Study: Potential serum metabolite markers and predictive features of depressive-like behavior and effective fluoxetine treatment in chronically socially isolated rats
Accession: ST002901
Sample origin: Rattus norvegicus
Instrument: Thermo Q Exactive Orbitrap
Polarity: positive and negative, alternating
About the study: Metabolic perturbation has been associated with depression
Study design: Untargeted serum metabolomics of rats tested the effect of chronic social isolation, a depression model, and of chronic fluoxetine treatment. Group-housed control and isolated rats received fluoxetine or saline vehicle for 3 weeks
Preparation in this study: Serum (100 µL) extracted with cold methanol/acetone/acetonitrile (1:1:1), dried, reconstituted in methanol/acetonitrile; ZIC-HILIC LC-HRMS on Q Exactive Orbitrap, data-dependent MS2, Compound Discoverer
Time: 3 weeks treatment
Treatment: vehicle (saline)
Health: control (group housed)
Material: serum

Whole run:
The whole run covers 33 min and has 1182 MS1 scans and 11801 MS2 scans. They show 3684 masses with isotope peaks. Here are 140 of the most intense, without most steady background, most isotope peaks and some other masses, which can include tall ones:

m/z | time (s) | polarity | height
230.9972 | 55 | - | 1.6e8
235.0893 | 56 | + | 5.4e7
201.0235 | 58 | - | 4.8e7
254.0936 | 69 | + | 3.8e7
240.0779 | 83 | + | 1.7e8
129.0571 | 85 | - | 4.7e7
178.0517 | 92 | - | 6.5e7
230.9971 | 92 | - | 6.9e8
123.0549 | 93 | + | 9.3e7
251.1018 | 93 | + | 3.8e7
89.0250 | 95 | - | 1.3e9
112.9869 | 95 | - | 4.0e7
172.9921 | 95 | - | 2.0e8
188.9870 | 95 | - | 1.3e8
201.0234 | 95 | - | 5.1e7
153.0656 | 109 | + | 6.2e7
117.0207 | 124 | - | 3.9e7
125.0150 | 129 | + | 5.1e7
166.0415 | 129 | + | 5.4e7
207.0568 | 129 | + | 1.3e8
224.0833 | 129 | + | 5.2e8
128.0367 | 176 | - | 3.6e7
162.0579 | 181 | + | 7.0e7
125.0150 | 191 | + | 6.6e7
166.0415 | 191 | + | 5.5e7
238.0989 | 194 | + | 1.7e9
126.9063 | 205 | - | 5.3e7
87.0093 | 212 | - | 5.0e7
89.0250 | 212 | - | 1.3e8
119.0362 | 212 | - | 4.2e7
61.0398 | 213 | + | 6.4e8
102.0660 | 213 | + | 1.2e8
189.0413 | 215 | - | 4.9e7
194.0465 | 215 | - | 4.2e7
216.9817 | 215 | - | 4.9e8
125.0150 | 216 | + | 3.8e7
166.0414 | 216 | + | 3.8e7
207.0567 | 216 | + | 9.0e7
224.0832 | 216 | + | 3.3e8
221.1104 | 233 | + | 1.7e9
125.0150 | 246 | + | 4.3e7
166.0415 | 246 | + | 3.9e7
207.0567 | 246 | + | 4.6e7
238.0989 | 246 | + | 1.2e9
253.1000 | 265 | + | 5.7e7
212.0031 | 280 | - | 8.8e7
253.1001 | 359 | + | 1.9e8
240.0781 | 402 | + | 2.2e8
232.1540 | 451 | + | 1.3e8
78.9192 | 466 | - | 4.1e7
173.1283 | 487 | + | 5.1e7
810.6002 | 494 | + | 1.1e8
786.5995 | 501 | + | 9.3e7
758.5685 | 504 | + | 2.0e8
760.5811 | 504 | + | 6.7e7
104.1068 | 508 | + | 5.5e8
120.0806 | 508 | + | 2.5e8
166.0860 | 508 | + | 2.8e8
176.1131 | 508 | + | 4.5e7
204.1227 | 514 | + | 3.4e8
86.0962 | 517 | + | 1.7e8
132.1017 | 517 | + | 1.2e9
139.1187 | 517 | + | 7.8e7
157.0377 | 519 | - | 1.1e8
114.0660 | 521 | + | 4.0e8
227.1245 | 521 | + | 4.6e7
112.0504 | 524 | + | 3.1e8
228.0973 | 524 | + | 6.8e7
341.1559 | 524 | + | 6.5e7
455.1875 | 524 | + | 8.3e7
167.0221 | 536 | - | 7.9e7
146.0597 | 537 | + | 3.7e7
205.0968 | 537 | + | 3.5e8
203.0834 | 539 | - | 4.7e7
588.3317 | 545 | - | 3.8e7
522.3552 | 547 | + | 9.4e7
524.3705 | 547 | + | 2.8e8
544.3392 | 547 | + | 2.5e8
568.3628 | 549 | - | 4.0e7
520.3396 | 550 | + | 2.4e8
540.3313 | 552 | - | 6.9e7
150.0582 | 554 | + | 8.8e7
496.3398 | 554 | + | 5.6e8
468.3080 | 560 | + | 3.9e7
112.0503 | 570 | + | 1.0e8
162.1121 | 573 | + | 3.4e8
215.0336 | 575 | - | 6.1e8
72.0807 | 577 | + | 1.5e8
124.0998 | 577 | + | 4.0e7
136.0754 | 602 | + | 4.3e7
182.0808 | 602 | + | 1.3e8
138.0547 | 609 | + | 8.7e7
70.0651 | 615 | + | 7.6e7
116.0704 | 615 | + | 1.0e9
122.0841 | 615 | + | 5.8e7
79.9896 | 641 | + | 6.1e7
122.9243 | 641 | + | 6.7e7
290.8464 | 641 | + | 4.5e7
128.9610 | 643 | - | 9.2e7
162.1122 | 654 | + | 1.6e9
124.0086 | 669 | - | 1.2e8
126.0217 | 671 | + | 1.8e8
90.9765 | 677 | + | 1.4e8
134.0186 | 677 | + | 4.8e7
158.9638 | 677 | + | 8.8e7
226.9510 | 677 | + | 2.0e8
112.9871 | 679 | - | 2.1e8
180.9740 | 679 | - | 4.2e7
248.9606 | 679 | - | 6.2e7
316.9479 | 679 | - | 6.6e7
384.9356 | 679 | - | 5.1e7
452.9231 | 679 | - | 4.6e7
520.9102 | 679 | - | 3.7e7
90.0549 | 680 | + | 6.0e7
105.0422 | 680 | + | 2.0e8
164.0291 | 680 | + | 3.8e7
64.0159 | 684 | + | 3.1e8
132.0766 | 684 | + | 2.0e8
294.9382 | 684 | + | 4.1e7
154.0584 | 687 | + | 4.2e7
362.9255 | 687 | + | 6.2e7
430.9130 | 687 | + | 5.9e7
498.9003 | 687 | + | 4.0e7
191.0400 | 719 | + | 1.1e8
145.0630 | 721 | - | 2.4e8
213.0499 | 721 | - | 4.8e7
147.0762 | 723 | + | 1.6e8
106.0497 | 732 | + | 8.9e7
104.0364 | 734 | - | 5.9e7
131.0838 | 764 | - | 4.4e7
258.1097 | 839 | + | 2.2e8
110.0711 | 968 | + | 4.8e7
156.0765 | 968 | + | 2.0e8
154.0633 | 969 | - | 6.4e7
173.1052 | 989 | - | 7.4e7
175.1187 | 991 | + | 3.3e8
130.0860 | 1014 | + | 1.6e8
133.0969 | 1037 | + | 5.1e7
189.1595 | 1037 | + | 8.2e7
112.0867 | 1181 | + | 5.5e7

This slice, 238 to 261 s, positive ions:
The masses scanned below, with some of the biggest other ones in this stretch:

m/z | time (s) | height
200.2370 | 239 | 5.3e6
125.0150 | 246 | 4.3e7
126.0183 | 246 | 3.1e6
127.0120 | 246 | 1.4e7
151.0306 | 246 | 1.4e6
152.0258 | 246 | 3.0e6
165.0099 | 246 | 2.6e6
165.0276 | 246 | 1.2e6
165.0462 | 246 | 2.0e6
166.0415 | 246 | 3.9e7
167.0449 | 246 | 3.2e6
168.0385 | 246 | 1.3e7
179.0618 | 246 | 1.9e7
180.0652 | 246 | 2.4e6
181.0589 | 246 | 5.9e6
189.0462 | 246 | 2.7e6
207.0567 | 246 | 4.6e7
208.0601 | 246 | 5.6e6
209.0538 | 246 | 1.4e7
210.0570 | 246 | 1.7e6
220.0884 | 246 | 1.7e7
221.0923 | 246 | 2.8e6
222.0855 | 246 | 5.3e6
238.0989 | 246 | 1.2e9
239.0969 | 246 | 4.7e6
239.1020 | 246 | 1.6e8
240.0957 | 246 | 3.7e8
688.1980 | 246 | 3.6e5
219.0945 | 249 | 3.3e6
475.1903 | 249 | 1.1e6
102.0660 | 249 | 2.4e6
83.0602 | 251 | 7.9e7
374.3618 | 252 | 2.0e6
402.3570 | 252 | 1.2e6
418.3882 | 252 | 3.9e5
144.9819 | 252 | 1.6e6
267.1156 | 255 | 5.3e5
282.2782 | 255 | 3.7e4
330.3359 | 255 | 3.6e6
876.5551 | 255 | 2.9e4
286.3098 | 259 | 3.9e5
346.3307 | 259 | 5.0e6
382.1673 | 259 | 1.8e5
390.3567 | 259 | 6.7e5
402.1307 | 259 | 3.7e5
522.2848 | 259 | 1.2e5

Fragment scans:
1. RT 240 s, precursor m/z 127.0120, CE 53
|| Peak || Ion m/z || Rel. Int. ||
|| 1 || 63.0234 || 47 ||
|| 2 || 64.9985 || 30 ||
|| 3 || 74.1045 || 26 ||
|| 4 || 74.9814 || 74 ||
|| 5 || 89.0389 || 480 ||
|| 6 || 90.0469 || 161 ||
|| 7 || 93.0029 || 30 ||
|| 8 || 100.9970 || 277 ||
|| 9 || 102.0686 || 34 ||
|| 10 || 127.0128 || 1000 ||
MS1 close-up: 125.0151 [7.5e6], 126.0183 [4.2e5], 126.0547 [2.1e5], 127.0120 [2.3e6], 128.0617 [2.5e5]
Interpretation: Tentative composition C7H6Cl+. The selected precursor is its M+2 isotope peak. Estimated probability 0.87.

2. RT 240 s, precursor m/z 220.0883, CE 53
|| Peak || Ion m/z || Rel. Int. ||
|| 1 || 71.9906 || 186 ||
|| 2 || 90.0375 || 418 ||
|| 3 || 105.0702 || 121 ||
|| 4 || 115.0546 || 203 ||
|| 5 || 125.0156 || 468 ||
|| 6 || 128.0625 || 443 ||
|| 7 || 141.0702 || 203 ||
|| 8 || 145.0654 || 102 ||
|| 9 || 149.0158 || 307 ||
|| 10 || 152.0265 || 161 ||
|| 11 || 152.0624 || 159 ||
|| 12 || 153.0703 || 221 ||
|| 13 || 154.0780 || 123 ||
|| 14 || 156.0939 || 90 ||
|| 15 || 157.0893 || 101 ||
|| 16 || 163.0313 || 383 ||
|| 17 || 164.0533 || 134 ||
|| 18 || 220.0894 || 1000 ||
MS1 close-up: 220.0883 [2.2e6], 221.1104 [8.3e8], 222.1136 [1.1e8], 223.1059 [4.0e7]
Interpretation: Losses from the precursor: C5H8 to 152.0265.

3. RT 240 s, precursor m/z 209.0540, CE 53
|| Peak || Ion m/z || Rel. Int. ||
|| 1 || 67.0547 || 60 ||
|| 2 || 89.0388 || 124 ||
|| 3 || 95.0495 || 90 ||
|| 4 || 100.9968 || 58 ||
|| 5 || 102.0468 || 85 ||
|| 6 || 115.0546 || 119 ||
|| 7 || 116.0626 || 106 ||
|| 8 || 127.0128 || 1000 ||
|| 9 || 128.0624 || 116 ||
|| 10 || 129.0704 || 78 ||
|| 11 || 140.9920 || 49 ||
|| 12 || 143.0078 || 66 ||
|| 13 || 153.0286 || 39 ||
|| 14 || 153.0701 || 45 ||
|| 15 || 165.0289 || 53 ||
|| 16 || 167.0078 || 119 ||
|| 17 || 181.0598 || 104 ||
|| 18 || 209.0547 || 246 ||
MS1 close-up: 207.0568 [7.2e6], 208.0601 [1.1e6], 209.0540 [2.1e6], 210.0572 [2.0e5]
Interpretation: Ion formula C12H12ClO+; adduct and structure open. The selected precursor is its M+2 isotope peak.

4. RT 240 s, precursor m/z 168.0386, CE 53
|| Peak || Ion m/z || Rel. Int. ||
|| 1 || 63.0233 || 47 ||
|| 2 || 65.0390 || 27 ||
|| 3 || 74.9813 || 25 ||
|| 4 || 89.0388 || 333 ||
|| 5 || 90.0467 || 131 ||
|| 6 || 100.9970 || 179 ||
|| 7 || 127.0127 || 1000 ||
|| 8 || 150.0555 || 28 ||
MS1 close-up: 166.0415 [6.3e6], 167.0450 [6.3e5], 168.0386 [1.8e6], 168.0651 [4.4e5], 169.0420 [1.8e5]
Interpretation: Ion formula C9H9ClN+; adduct and structure open. The selected precursor is its M+2 isotope peak.

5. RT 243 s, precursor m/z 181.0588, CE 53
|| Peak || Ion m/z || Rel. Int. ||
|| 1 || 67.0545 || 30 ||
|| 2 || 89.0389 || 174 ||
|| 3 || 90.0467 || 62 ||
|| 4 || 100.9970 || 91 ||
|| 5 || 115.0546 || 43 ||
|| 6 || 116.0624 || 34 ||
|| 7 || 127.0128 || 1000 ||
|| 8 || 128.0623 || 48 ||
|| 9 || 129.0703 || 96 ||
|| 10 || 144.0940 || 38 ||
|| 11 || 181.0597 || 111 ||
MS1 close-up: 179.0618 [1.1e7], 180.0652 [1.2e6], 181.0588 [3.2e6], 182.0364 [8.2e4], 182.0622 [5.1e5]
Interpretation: Ion formula C11H12Cl+; adduct and structure open. The selected precursor is its M+2 isotope peak.

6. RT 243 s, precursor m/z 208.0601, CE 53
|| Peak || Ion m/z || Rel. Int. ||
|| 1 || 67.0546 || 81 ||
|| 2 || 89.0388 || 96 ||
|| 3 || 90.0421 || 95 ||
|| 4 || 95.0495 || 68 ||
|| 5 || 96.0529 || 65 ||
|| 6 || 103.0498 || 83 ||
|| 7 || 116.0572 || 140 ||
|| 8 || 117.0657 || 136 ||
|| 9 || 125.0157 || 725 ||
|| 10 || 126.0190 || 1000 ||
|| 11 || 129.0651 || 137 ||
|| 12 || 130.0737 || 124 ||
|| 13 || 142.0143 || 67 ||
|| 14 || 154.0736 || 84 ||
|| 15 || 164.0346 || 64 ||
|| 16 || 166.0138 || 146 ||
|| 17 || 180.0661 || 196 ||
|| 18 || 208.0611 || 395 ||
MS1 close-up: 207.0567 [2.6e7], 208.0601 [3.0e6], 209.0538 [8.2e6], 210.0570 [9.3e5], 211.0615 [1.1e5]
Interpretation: Ion formula C12H12ClO+; adduct and structure open. The selected precursor is its M+1 isotope peak.

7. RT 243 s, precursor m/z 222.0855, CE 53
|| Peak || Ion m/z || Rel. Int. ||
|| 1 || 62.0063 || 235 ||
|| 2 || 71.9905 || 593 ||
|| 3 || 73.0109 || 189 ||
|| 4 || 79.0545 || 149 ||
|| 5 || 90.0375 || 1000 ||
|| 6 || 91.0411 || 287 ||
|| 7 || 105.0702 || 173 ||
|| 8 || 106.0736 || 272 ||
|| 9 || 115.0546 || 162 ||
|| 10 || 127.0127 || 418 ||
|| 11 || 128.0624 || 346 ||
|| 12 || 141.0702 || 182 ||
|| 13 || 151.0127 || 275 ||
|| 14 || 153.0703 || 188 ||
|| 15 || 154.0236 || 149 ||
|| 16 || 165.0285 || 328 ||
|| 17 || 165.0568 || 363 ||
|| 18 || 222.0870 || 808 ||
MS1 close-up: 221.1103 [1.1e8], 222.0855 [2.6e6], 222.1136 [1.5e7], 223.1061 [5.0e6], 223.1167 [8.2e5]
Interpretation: Ion formula C13H15ClN+; adduct and structure open. The selected precursor is its M+2 isotope peak. The spectrum may be mixed.

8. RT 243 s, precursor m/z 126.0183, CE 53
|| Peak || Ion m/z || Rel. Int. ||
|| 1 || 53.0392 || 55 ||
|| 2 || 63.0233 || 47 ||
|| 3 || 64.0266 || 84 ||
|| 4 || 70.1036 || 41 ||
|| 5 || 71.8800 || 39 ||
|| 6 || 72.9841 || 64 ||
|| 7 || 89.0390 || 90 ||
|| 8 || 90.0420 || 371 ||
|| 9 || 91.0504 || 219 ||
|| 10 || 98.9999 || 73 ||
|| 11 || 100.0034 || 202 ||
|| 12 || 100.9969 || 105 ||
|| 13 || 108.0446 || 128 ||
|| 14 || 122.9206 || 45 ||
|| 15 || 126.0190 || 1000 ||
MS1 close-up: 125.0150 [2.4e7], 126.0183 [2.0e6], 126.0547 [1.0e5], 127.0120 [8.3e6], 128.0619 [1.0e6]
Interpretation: Ion formula C7H6Cl+; adduct and structure open. The selected precursor is its M+1 isotope peak.

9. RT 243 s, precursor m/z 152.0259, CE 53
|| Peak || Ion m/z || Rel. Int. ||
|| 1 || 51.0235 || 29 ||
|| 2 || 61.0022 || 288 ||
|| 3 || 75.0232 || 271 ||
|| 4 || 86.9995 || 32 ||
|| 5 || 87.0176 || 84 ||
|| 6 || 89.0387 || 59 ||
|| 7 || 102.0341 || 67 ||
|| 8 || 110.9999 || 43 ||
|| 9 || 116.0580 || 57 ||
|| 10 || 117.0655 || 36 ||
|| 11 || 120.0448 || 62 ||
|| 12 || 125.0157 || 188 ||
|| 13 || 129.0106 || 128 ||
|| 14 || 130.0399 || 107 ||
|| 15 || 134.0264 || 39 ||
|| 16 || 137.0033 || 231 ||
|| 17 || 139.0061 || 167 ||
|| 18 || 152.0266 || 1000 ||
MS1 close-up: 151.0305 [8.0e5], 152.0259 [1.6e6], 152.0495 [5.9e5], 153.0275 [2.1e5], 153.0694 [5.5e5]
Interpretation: Losses from the precursor: HCN to 125.0157.

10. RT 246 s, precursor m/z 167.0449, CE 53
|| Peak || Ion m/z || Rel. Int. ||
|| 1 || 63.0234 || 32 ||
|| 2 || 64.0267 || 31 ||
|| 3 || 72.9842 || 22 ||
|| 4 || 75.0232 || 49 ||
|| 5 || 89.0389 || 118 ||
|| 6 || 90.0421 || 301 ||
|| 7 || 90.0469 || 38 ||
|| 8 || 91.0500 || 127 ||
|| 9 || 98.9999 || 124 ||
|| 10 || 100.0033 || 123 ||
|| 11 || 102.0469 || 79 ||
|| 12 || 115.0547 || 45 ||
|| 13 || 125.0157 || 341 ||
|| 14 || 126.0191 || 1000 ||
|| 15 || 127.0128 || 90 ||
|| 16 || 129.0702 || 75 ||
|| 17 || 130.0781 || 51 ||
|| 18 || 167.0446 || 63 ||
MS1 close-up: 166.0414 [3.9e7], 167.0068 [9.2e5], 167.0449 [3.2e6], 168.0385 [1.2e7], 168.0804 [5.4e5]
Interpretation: Ion formula C9H9ClN+; adduct and structure open. The selected precursor is its M+1 isotope peak.

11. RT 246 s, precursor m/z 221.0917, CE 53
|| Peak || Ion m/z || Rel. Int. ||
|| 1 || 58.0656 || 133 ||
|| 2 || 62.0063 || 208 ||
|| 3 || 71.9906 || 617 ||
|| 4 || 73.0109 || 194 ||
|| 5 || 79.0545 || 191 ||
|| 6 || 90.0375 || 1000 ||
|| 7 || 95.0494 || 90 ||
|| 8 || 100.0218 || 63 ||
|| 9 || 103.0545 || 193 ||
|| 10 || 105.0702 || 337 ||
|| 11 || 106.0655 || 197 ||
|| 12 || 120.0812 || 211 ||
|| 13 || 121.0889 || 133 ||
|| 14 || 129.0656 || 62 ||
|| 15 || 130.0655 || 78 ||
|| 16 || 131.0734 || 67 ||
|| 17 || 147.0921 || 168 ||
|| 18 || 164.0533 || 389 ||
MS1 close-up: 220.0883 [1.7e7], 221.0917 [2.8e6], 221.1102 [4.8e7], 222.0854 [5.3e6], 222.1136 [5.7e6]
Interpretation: Likely formula C12H14N2S ([M+H]+, ion C12H15N2S+). The selected precursor is its M+2 isotope peak. Estimated probability 0.81. The spectrum may be mixed.

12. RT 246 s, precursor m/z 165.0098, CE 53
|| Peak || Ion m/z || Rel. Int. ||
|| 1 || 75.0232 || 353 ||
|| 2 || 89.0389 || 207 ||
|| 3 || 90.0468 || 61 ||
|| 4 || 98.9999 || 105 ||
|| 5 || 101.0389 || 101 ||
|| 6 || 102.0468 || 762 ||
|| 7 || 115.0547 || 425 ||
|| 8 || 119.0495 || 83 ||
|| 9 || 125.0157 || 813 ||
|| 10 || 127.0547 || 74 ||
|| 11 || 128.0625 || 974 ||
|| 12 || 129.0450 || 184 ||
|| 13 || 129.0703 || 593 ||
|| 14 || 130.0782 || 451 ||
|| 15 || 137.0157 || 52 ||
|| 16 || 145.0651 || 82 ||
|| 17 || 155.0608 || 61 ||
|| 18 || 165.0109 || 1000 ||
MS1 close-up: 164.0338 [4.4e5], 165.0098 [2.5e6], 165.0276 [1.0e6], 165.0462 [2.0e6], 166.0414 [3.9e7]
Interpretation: Tentative composition C9H6ClO+. The call may need more than this one scan. The spectrum may be mixed.

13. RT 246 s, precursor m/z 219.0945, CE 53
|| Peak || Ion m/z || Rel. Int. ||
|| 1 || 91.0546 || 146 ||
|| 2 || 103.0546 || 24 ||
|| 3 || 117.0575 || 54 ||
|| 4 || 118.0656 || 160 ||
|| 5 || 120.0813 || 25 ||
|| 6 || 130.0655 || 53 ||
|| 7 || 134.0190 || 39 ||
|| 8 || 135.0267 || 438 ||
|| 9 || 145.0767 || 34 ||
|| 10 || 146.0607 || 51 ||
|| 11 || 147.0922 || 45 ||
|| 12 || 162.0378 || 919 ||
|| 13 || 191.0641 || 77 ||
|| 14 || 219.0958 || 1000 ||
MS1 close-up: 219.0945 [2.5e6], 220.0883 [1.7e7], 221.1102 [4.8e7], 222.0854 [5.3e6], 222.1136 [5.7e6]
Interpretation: Likely formula C12H14N2S ([M+H]+, ion C12H15N2S+). Estimated probability 0.97.
Assigned peaks:
  219.0958 C12H15N2S+ precursor
  191.0641 C10H11N2S+ (loss of C2H4)
  162.0378 C9H8NS+ (loss of C3H7N)
  147.0922 C9H11N2+ (loss of C3H4S)
  135.0267 C8H7S+ (loss of C4H8N2)
  130.0655 C9H8N+ (loss of C3H7NS)
  118.0656 C8H8N+
  91.0546 C7H7+

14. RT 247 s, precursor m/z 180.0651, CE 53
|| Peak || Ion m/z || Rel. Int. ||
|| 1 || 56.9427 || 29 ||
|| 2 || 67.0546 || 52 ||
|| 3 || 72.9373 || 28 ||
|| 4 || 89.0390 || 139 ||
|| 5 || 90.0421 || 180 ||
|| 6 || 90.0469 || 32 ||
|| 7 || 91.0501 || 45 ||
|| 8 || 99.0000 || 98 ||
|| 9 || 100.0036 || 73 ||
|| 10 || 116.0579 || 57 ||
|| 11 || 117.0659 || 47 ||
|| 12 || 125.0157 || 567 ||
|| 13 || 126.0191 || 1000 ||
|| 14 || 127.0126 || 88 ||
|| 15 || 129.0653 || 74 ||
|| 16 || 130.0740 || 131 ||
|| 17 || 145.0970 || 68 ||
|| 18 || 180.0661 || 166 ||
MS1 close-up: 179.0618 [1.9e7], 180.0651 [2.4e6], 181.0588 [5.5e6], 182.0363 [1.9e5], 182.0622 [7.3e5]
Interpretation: Ion formula C11H12Cl+; adduct and structure open. The selected precursor is its M+1 isotope peak.

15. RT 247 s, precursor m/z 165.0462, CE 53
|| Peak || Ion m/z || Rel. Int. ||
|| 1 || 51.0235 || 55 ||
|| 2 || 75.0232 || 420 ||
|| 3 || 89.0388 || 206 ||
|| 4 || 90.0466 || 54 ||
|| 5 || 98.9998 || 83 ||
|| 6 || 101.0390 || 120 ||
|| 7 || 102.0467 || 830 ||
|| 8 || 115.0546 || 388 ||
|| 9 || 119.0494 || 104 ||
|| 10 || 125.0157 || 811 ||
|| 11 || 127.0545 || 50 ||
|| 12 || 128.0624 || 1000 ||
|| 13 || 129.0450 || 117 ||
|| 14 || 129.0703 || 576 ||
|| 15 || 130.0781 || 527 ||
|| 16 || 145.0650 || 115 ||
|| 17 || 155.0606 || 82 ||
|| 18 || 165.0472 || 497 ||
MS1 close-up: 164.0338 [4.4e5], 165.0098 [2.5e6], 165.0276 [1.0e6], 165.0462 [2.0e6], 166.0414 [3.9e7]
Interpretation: Ion formula C10H10Cl+; adduct and structure open. Estimated probability 0.95. The spectrum may be mixed.
Assigned peaks:
  165.0472 C10H10Cl+ precursor
  130.0781 C10H10+•
  129.0703 C10H9+ (loss of HCl)
  125.0157 C7H6Cl+ (loss of C3H4)
  115.0546 C9H7+ (loss of CH3Cl)
  102.0467 C8H6+•
  101.0390 C8H5+ (loss of C2H5Cl)
  98.9998 C5H4Cl+ (loss of C5H6)
  89.0388 C7H5+ (loss of C3H5Cl)
  51.0235 C4H3+
Chance of each structure for C10H11ClO [M+H-H2O]+:
  1-(4-chlorophenyl)cyclobutan-1-ol, OC1(c2ccc(Cl)cc2)CCC1, p=0.15
  1-(2-chlorophenyl)cyclobutan-1-ol, OC1(c2ccccc2Cl)CCC1, p=0.05
  something else, p=0.80

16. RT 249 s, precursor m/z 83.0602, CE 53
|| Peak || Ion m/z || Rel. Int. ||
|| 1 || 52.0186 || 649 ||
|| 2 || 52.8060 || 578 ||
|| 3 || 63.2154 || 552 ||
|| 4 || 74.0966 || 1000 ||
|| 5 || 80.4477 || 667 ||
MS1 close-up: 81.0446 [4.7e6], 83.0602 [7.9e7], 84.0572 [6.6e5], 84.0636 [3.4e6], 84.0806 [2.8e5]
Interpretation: Ion formula C4H7N2+; adduct and structure open. This scan alone may not settle the call. Much of the strong signal is not assigned to this ion.

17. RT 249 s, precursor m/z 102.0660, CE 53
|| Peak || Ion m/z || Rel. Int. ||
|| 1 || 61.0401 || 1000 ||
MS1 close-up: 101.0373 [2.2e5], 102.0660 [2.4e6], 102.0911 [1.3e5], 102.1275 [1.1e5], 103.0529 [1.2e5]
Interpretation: Ion formula C3H8N3O+; adduct and structure open. Estimated probability 1.00.

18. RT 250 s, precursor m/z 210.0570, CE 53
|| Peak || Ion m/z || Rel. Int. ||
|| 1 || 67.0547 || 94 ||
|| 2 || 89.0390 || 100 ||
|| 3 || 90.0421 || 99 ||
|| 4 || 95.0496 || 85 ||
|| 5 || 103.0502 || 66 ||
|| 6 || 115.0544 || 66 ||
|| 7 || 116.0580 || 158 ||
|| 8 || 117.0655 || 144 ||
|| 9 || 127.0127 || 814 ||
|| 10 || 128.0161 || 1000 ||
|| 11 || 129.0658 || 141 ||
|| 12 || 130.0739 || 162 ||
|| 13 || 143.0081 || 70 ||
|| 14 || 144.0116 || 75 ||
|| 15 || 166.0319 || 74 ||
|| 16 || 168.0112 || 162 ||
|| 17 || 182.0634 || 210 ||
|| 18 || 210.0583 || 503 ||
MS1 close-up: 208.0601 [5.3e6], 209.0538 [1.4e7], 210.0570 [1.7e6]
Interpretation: Reads as iron adduct ion (FeC9H16NO+). This scan alone may not settle the call. Estimated probability 0.90.

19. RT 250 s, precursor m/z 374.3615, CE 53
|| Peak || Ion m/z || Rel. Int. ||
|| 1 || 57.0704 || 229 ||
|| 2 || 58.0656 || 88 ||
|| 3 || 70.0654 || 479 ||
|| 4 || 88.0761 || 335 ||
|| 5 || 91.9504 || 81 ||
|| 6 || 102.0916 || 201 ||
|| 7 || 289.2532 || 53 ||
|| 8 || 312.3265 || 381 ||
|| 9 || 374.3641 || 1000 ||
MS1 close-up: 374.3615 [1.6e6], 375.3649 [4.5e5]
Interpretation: Tentative composition C22H48NO3+. Estimated probability 0.58.
Assigned peaks:
  374.3641 C22H48NO3+ precursor
  312.3265 C20H42NO+ (loss of C2H6O2)
  102.0916 C5H12NO+
  88.0761 C4H10NO+
  70.0654 C4H8N+
  58.0656 C3H8N+
  57.0704 C4H9+
Chance of each structure for C22H47NO3 [M+H]+:
  2-[hexadecyl-[2-(2-hydroxyethoxy)ethyl]amino]ethanol, CCCCCCCCCCCCCCCCN(CCO)CCOCCO, p=0.50
  something else, p=0.50

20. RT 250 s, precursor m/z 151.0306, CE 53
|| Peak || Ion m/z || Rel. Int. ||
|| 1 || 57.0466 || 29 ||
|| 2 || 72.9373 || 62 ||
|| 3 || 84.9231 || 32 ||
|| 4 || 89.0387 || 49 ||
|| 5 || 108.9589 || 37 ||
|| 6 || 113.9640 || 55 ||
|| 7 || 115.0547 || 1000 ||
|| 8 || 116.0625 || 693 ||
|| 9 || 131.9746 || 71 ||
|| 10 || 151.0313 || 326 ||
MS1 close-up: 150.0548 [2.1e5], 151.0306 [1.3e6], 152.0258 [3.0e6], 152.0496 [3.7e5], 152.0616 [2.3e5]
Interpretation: Ion formula C9H8Cl+; adduct and structure open. Estimated probability 0.99.
Assigned peaks:
  151.0313 C9H8Cl+ precursor
  116.0625 C9H8+•
  115.0547 C9H7+ (loss of HCl)
  89.0387 C7H5+ (loss of C2H3Cl)

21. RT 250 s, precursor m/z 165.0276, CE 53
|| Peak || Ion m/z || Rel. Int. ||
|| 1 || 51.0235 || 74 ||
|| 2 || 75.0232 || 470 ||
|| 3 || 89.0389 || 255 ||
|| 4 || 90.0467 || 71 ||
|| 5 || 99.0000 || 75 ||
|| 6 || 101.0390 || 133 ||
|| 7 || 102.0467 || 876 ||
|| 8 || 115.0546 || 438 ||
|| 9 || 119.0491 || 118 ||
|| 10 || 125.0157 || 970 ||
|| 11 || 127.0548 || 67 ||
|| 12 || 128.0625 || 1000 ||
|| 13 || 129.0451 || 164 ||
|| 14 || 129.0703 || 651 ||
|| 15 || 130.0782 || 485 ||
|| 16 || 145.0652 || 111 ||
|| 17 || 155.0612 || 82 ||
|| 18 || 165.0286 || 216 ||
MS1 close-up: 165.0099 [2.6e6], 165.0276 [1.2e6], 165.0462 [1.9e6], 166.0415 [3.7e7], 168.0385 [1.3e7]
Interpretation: Likely formula C10H7Cl ([M+H]+, ion C10H8Cl+). The selected precursor is its M+2 isotope peak. Estimated probability 0.91. The spectrum may be mixed.

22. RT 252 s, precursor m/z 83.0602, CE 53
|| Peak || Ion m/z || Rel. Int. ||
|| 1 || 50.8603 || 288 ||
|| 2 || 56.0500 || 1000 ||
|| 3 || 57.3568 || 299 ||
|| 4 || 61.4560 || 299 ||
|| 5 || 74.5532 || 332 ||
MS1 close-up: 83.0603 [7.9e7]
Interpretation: Ion formula C4H7N2+; adduct and structure open. This scan alone may not settle the call. Much of the strong signal is not assigned to this ion.

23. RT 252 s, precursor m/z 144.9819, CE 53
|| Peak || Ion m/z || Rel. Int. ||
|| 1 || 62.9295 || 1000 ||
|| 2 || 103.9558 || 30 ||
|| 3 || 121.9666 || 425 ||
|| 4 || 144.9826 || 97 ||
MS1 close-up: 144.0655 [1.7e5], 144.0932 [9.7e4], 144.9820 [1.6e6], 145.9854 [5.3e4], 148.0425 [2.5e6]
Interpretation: Reads as inorganic or metal-containing ion. Estimated probability 0.80.

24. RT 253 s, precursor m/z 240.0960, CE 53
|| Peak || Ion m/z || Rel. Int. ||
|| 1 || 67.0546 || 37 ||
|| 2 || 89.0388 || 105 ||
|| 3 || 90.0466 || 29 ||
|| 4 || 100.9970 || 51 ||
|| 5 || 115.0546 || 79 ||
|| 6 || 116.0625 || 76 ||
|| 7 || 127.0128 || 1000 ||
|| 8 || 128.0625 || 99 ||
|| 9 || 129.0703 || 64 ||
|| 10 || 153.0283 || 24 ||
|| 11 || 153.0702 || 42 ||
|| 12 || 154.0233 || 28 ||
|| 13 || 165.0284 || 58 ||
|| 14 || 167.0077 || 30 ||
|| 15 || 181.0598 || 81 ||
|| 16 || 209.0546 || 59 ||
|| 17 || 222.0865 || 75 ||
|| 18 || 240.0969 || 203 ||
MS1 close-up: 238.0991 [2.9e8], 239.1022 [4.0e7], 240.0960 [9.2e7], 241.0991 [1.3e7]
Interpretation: Ion formula C13H17ClNO+; adduct and structure open. The selected precursor is its M+2 isotope peak.

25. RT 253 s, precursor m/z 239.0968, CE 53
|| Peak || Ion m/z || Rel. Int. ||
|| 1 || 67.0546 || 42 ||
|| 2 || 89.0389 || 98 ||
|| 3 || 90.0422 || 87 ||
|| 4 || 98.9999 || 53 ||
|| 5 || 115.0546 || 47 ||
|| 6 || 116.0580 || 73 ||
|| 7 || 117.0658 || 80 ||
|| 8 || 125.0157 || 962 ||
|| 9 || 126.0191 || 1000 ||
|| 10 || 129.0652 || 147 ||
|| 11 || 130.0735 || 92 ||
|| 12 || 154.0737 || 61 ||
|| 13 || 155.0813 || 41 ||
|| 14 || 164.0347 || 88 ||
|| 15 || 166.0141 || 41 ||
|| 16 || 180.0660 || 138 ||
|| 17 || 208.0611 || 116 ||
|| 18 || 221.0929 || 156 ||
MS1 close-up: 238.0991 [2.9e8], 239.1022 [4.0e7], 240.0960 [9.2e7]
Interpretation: Unknown. The spectrum may be mixed.

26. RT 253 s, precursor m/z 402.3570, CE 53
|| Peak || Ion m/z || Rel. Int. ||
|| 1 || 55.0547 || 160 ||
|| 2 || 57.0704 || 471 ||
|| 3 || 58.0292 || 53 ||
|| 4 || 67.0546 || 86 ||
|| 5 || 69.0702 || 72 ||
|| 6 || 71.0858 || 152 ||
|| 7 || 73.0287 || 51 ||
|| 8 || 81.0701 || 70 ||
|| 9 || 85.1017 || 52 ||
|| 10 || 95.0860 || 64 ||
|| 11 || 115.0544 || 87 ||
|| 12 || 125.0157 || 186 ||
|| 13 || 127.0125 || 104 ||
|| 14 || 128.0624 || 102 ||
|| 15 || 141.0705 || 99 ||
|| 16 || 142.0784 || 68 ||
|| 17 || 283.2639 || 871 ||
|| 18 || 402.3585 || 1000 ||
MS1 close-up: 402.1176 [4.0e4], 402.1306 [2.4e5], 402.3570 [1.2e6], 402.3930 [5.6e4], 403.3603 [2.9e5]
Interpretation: Ion formula C23H48NO4+; adduct and structure open. This scan alone may not settle the call. Estimated probability 0.97.
Assigned peaks:
  402.3585 C23H48NO4+ precursor
  283.2639 C18H35O2+
  115.0544 C9H7+
  95.0860 C7H11+
  85.1017 C6H13+
  81.0701 C6H9+
  73.0287 C3H5O2+
  71.0858 C5H11+
  69.0702 C5H9+
  67.0546 C5H7+
  58.0292 C2H4NO+
  57.0704 C4H9+
  55.0547 C4H7+
Chance of each structure for C23H48NO4 [M]+:
  2-hexadecanoyloxyethyl-bis(2-hydroxyethyl)-methylazanium, CCCCCCCCCCCCCCCC(=O)OCC[N+](C)(CCO)CCO, p=0.33
  something else, p=0.67

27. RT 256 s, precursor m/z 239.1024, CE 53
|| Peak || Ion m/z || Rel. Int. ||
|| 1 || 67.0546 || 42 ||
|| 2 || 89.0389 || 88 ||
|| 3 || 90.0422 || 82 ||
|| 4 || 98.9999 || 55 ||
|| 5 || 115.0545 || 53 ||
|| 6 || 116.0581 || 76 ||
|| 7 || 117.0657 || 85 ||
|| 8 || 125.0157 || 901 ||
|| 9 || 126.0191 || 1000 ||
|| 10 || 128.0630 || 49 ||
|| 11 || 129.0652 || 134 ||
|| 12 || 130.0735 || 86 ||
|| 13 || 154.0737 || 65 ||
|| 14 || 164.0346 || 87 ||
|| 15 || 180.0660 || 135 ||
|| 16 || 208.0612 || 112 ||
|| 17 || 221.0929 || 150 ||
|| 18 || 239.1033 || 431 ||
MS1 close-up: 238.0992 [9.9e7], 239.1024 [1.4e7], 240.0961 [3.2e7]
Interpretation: Tentative composition C11H15N2O4+. This scan alone may not settle the call. Estimated probability 0.81.
Assigned peaks:
  239.1033 C11H15N2O4+ precursor
  221.0929 C11H13N2O3+ (loss of H2O)
  208.0612 C10H10NO4+ (loss of CH5N)
  180.0660 C9H10NO3+ (loss of C2H5NO)
  164.0346 C8H6NO3+ (loss of C3H9NO)
  126.0191 C5H4NO3+
  117.0657 C4H9N2O2+
  115.0545 C9H7+
  89.0389 C7H5+
  67.0546 C5H7+

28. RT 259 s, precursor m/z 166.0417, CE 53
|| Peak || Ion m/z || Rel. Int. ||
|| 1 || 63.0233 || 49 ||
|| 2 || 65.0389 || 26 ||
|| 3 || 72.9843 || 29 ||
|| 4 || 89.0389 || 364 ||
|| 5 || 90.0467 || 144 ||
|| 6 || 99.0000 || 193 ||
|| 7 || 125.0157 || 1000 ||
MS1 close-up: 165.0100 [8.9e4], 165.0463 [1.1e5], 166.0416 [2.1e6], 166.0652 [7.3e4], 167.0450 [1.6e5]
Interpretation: Ion formula C9H9ClN+; adduct and structure open. Estimated probability 0.99.
Assigned peaks:
  125.0157 C7H6Cl+ (loss of C2H3N)
  99.0000 C5H4Cl+ (loss of C4H5N)
  90.0467 C7H6+•
  89.0389 C7H5+ (loss of C2H4ClN)
  63.0233 C5H3+

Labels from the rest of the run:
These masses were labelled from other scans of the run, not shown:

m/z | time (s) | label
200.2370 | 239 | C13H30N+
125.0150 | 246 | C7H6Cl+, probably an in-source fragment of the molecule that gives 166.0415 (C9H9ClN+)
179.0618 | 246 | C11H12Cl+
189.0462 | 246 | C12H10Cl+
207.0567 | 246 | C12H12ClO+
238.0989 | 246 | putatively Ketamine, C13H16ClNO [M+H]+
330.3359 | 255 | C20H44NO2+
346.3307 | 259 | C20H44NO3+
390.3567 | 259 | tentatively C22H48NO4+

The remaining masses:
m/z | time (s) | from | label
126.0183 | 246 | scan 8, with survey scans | probably an isotope peak of 125.0150
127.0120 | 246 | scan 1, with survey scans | probably an isotope peak of 125.0150
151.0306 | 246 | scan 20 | C9H8Cl+
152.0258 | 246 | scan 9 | unknown
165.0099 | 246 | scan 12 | tentatively C9H6ClO+ (the spectrum may be mixed)
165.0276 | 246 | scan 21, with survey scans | probably an isotope peak of 163.0305
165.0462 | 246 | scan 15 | C10H10Cl+ (the spectrum may be mixed)
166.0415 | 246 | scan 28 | C9H9ClN+
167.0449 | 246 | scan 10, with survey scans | probably an isotope peak of 166.0415
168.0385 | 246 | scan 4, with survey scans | probably an isotope peak of 166.0415
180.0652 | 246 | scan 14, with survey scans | probably an isotope peak of 179.0618
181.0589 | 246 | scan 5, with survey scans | probably an isotope peak of 179.0618
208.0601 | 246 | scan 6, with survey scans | probably an isotope peak of 207.0567
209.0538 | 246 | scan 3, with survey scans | probably an isotope peak of 207.0567
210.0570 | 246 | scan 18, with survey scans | probably an isotope peak of 207.0567
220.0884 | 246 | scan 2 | unknown
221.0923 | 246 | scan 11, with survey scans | probably an isotope peak of 219.0945
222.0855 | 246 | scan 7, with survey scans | probably an isotope peak of 220.0884
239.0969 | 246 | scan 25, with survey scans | probably an isotope peak of 238.0989
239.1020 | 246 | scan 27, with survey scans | probably an isotope peak of 238.0989, and not the ion that its scan alone suggests
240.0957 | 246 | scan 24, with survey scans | probably an isotope peak of 238.0989
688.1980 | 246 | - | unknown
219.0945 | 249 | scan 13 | probably C12H14N2S [M+H]+
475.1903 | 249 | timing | probably [2M+H]+ of the molecule that gives 238.0989 (putatively Ketamine)
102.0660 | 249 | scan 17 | C3H8N3O+
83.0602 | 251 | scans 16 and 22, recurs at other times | probably C4H7N2+ (the spectrum may be mixed) (perhaps background, or a peak's tail)
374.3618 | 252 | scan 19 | tentatively C22H48NO3+
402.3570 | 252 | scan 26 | probably C23H48NO4+
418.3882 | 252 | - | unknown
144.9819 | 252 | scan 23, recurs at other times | probably an inorganic or metal-containing ion (perhaps background, or a peak's tail)
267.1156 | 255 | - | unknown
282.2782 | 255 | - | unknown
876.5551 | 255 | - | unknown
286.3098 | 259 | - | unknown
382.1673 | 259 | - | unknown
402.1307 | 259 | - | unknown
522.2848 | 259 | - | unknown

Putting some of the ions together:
- At 246 s, 2 masses probably come from one molecule, putatively Ketamine (C13H16ClNO): 238.0989 [M+H]+ and 475.1903 [2M+H]+.